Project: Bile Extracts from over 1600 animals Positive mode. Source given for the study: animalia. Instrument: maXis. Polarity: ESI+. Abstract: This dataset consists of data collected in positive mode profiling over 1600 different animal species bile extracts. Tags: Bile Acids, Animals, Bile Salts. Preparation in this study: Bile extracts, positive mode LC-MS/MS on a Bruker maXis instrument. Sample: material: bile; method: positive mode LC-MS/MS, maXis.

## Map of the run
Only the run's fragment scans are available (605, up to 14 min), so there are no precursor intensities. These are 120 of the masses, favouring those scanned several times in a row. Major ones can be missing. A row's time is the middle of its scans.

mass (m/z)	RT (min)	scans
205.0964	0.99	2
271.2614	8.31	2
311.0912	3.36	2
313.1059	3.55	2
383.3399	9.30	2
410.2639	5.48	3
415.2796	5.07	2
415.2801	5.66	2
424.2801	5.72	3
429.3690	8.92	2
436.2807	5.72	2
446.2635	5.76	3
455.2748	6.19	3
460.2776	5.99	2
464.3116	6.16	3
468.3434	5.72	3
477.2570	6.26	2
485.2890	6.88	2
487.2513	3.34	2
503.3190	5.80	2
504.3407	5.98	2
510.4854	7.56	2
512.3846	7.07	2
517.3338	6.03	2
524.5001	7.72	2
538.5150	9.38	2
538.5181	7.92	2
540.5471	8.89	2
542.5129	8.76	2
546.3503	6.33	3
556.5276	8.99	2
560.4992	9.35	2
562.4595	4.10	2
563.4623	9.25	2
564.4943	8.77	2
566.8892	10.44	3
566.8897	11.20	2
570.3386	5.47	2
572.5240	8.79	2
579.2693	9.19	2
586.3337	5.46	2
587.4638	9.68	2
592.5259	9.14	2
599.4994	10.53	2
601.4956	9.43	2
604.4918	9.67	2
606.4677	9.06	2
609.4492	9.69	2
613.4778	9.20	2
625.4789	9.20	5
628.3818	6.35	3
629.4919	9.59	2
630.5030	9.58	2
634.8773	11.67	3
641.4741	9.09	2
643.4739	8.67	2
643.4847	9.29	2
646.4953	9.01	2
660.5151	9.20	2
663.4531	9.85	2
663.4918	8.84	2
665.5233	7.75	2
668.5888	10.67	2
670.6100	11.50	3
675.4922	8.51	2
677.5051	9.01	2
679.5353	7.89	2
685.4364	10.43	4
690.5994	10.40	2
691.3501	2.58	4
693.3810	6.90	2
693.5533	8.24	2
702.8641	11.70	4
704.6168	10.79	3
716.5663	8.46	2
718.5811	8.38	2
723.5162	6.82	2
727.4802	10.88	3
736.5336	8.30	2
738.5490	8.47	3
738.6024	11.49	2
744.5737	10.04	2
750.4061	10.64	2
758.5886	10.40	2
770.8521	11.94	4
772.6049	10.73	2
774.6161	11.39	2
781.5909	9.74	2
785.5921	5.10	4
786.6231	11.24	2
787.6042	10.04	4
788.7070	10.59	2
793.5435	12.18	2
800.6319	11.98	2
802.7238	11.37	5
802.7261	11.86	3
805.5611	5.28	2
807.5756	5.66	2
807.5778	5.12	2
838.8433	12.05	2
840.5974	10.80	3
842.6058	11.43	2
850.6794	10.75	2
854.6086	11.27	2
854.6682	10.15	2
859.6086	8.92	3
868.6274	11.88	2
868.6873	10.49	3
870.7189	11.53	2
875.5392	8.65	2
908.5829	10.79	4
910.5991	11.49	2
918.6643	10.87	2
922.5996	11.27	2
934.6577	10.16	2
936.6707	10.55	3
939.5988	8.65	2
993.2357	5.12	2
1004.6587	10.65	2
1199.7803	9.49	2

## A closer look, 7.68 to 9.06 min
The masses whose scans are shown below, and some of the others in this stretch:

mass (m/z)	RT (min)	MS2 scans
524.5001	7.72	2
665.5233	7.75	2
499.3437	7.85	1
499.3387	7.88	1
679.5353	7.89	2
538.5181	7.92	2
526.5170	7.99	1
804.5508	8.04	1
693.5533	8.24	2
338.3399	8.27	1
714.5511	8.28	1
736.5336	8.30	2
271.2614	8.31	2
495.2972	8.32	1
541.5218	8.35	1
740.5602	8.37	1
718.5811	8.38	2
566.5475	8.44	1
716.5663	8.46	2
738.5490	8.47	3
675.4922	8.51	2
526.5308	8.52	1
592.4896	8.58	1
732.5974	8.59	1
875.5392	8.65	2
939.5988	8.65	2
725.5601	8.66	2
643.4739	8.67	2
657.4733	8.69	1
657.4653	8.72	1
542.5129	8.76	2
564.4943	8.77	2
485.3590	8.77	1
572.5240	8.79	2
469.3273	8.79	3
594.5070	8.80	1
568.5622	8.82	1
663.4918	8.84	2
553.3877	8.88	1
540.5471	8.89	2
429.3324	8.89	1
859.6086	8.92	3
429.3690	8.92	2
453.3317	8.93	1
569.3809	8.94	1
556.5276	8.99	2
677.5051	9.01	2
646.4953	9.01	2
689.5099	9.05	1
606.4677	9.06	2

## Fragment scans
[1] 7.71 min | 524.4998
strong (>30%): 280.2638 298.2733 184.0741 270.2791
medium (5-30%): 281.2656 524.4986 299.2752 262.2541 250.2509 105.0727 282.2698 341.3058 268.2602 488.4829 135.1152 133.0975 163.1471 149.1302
Ranked ion formulas (unconfirmed): C33H66NO3+ 0.64. The first would be C33H65NO3 as [M+H]+.

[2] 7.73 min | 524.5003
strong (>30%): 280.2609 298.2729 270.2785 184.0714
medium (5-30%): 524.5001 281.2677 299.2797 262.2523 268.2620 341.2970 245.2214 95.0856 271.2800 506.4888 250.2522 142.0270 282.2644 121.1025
Precursor ion composition C33H66NO3+; no structure assigned.

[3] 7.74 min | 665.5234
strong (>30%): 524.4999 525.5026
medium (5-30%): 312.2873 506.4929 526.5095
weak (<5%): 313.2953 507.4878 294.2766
C35H74N2O7P+; most likely C35H73N2O7P as [M+H]+. No structure assigned. (p = 0.98) Class: Organic phosphoric acids and derivatives.

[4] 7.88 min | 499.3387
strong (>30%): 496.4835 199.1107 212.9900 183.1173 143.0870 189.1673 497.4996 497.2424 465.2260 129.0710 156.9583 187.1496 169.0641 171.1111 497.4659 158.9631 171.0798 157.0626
Tentative composition C31H47O5+. Some main peaks are unassigned, so the spectrum may be mixed.

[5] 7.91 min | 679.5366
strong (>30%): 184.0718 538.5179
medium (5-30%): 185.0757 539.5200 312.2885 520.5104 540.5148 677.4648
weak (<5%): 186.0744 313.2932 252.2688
Mass differences fit C2H8NO4P to 538.5179. Tentative composition C36H76N2O7P+. (p = 0.59)

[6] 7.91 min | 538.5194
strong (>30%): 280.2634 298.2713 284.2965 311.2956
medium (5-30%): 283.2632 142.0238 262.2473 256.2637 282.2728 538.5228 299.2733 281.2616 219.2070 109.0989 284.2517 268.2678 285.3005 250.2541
Likely the lipid Cer 34:1;O2 (C34H67NO3, [M+H]+). This scan alone may not settle the call. (p = 0.72)

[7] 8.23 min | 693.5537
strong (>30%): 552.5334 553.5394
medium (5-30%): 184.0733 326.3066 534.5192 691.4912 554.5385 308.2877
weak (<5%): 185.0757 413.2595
Composition C37H78N2O7P+; not identified further. (p = 0.92) Class: Organic phosphoric acids and derivatives.

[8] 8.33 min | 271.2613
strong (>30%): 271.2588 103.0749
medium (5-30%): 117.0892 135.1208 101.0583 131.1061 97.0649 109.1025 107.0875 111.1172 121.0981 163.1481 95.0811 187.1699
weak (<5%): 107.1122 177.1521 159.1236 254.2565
Low-mass fragments fit 111.1172 C8H15+.

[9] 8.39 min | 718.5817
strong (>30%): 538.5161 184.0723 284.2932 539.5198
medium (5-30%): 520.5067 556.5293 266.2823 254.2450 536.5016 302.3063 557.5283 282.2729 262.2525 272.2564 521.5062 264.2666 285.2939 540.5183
Mass differences fit C6H10O5 to 556.5293, C6H12O6 to 538.5161.

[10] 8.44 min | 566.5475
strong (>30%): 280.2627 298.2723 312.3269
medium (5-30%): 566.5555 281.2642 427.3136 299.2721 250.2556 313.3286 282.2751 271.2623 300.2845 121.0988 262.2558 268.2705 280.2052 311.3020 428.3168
Ranked ion formulas (unconfirmed): C36H72NO3+ 0.62. The first would be C36H71NO3 as [M+H]+.

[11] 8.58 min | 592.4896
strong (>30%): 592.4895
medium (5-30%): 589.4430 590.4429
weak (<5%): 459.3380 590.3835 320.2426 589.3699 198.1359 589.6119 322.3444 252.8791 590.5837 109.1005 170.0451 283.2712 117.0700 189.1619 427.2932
Low-mass fragments fit 117.0700 C9H9+.

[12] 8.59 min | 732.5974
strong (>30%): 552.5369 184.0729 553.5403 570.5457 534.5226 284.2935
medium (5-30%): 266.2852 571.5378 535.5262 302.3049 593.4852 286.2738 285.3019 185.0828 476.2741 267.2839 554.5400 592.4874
Mass differences fit C6H10O5 to 570.5457, C6H12O6 to 552.5369.

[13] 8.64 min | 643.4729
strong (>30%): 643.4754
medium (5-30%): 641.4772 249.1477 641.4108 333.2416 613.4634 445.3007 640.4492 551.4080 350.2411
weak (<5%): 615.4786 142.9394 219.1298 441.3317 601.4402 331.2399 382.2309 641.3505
Mass differences fit CO to 615.4786, CH2O to 613.4634.

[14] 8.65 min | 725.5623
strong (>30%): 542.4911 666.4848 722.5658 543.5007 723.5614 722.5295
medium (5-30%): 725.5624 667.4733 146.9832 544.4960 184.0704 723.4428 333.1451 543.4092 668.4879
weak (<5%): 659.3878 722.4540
Likely the lipid SM 36:4;O2 (C41H77N2O6P, [M+H]+). This scan alone may not settle the call. (p = 0.70)

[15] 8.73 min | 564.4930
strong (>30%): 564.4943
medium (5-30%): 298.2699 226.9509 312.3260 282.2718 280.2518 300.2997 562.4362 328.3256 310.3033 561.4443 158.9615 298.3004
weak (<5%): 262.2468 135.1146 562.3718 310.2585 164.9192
Composition C33H67NNaO4+; not identified further. Another ion of the same compound would help confirm this.

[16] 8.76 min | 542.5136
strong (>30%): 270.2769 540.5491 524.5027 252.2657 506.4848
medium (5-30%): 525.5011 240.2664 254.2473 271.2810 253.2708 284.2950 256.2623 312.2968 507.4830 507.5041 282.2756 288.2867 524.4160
C33H68NO4+; most likely C33H67NO4 as [M+H]+. No structure assigned. (p = 0.95) Class: Sphingolipids.

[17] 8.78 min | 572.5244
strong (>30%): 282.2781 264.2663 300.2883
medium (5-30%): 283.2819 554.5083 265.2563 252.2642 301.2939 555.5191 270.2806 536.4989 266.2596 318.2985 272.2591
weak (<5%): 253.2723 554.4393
C34H70NO5+; most likely C34H69NO5 as [M+H]+. No structure assigned. (p = 0.98)

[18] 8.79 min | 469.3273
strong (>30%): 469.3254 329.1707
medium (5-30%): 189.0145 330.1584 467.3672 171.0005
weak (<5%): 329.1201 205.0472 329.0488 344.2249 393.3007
Tentative composition C28H46NaO4+. (p = 0.90). Class: Benzene and substituted derivatives.
Chance of each structure for C28H46O4 [M+Na]+: 12% bis(3-ethyl-2-methylheptan-2-yl) benzene-1,2-dicarboxylate, CCCCC(CC)C(C)(C)OC(=O)c1ccccc1C(=O)OC(C)(C)C(CC)CCCC; 11% Didecyl phthalate, CCCCCCCCCCOC(=O)c1ccccc1C(=O)OCCCCCCCCCC; 6% didecan-2-yl benzene-1,2-dicarboxylate, CCCCCCCCC(C)OC(=O)c1ccccc1C(=O)OC(C)CCCCCCCC; 5% bis(2-propylheptyl) benzene-1,2-dicarboxylate, CCCCCC(CCC)COC(=O)c1ccccc1C(=O)OCC(CCC)CCCCC; 66% none of these

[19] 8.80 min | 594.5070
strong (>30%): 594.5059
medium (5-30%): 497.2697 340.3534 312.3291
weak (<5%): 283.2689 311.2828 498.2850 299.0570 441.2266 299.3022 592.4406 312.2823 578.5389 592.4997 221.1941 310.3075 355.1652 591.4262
Comes out with scan 17, and the two masses fit one molecule, C34H69NO5, as [M+H]+ there and [M+Na]+ here. So this ion is probably C34H69NNaO5+.

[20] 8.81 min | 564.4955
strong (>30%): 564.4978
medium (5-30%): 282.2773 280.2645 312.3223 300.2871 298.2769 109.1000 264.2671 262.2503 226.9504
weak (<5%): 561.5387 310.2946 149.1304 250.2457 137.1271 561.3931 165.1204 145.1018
Appears at about the same time as scan 16, and together they fit one molecule, C33H67NO4, as [M+H]+ there and [M+Na]+ here. That would make the ion C33H67NNaO4+.

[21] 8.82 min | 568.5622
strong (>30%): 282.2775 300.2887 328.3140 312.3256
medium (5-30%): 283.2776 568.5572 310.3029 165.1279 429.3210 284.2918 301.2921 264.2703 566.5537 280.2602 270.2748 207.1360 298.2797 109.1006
Tentative composition C36H74NO3+. (p = 0.54)

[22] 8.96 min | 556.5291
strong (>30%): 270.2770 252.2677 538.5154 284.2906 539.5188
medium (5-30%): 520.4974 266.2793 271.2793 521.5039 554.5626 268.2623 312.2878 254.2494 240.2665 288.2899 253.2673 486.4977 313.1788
A weak lead: Cer 34:0;O3, C34H69NO4, [M+H]+. This scan alone may not settle the call. (p = 0.62)

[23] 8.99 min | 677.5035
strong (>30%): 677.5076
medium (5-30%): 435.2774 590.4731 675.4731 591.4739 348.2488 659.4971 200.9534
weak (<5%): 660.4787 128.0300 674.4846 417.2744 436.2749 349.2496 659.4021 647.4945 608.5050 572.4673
Mass differences fit NH3 to 660.4787, H2O to 659.4971, CH2O to 647.4945. Tentative composition C37H70N2NaO7+. (p = 0.56).
Chance of each structure for C37H70N2O7 [M+Na]+: 40% CC(C)CCCCCCCCCCCC(=O)OC(CCCCCCCCCCCC(C)C)CC(=O)NCC(=O)NC(CO)C(=O)O; 60% none of these

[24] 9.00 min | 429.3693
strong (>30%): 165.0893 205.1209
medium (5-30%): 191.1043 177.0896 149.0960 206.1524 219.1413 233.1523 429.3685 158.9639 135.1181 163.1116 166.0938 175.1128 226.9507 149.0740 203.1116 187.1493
Composition C29H49O2+; not identified further. (p = 0.95)

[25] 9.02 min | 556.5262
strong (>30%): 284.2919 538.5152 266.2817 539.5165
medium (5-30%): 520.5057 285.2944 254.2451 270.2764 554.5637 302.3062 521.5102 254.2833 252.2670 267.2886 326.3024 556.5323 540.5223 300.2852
Mass differences fit H2O to 538.5152, 2 H2O to 520.5057. Likely the lipid Cer 34:0;O3 (C34H69NO4, [M+H]+). (p = 0.85)

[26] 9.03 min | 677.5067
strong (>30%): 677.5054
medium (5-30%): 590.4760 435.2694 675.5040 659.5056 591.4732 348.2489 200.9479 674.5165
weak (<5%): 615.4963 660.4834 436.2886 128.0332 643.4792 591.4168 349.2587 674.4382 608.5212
Mass differences fit NH3 to 660.4834.

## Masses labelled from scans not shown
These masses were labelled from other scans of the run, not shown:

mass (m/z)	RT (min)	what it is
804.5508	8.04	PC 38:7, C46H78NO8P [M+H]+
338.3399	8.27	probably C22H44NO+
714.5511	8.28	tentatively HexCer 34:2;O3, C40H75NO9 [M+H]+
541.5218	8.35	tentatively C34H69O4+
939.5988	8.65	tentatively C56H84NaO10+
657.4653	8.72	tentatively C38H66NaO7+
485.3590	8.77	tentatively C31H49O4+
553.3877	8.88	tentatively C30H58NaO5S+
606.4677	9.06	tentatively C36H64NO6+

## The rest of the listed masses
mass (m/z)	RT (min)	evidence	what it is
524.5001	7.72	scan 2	C33H66NO3+
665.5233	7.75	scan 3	probably C35H73N2O7P [M+H]+
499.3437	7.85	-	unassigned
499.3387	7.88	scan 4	tentatively C31H47O5+ (the spectrum may be mixed)
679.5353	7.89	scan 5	tentatively C36H76N2O7P+
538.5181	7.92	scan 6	likely Cer 34:1;O2, C34H67NO3 [M+H]+
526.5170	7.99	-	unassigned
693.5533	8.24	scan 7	C37H78N2O7P+
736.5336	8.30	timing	probably [M+Na]+ of the molecule that gives 714.5511 (tentatively HexCer 34:2;O3)
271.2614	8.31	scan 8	unassigned
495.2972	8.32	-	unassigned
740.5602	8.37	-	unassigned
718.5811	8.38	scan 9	unassigned
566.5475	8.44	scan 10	unassigned
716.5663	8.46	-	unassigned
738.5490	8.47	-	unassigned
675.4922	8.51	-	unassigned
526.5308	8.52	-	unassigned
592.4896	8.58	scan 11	unassigned
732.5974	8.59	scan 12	unassigned
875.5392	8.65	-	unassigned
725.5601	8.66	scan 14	likely SM 36:4;O2, C41H77N2O6P [M+H]+
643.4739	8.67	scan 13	unassigned
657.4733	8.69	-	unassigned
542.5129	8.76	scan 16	probably C33H67NO4 [M+H]+
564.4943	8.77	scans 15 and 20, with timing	probably [M+Na]+ of the molecule that gives 542.5129 (C33H67NO4)
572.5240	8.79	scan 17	probably C34H69NO5 [M+H]+
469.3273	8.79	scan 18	tentatively C28H46NaO4+
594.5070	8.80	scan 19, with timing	probably [M+Na]+ of the molecule that gives 572.5240 (C34H69NO5)
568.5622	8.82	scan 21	tentatively C36H74NO3+
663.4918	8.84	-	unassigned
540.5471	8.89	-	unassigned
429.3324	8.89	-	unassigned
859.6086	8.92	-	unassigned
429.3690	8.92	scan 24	C29H49O2+
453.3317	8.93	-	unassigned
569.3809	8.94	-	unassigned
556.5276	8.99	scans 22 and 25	likely Cer 34:0;O3, C34H69NO4 [M+H]+
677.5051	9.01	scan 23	tentatively C37H70N2NaO7+
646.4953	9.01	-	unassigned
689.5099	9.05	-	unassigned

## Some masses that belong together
- At 8.28 min, 2 masses probably come from one molecule, tentatively HexCer 34:2;O3 (C40H75NO9): 714.5511 [M+H]+ and 736.5336 [M+Na]+.
- At 8.76 min, 2 masses probably come from one molecule, C33H67NO4: 542.5129 [M+H]+ and 564.4943 [M+Na]+.
- At 8.79 min, 2 masses probably come from one molecule, C34H69NO5: 572.5240 [M+H]+ and 594.5070 [M+Na]+.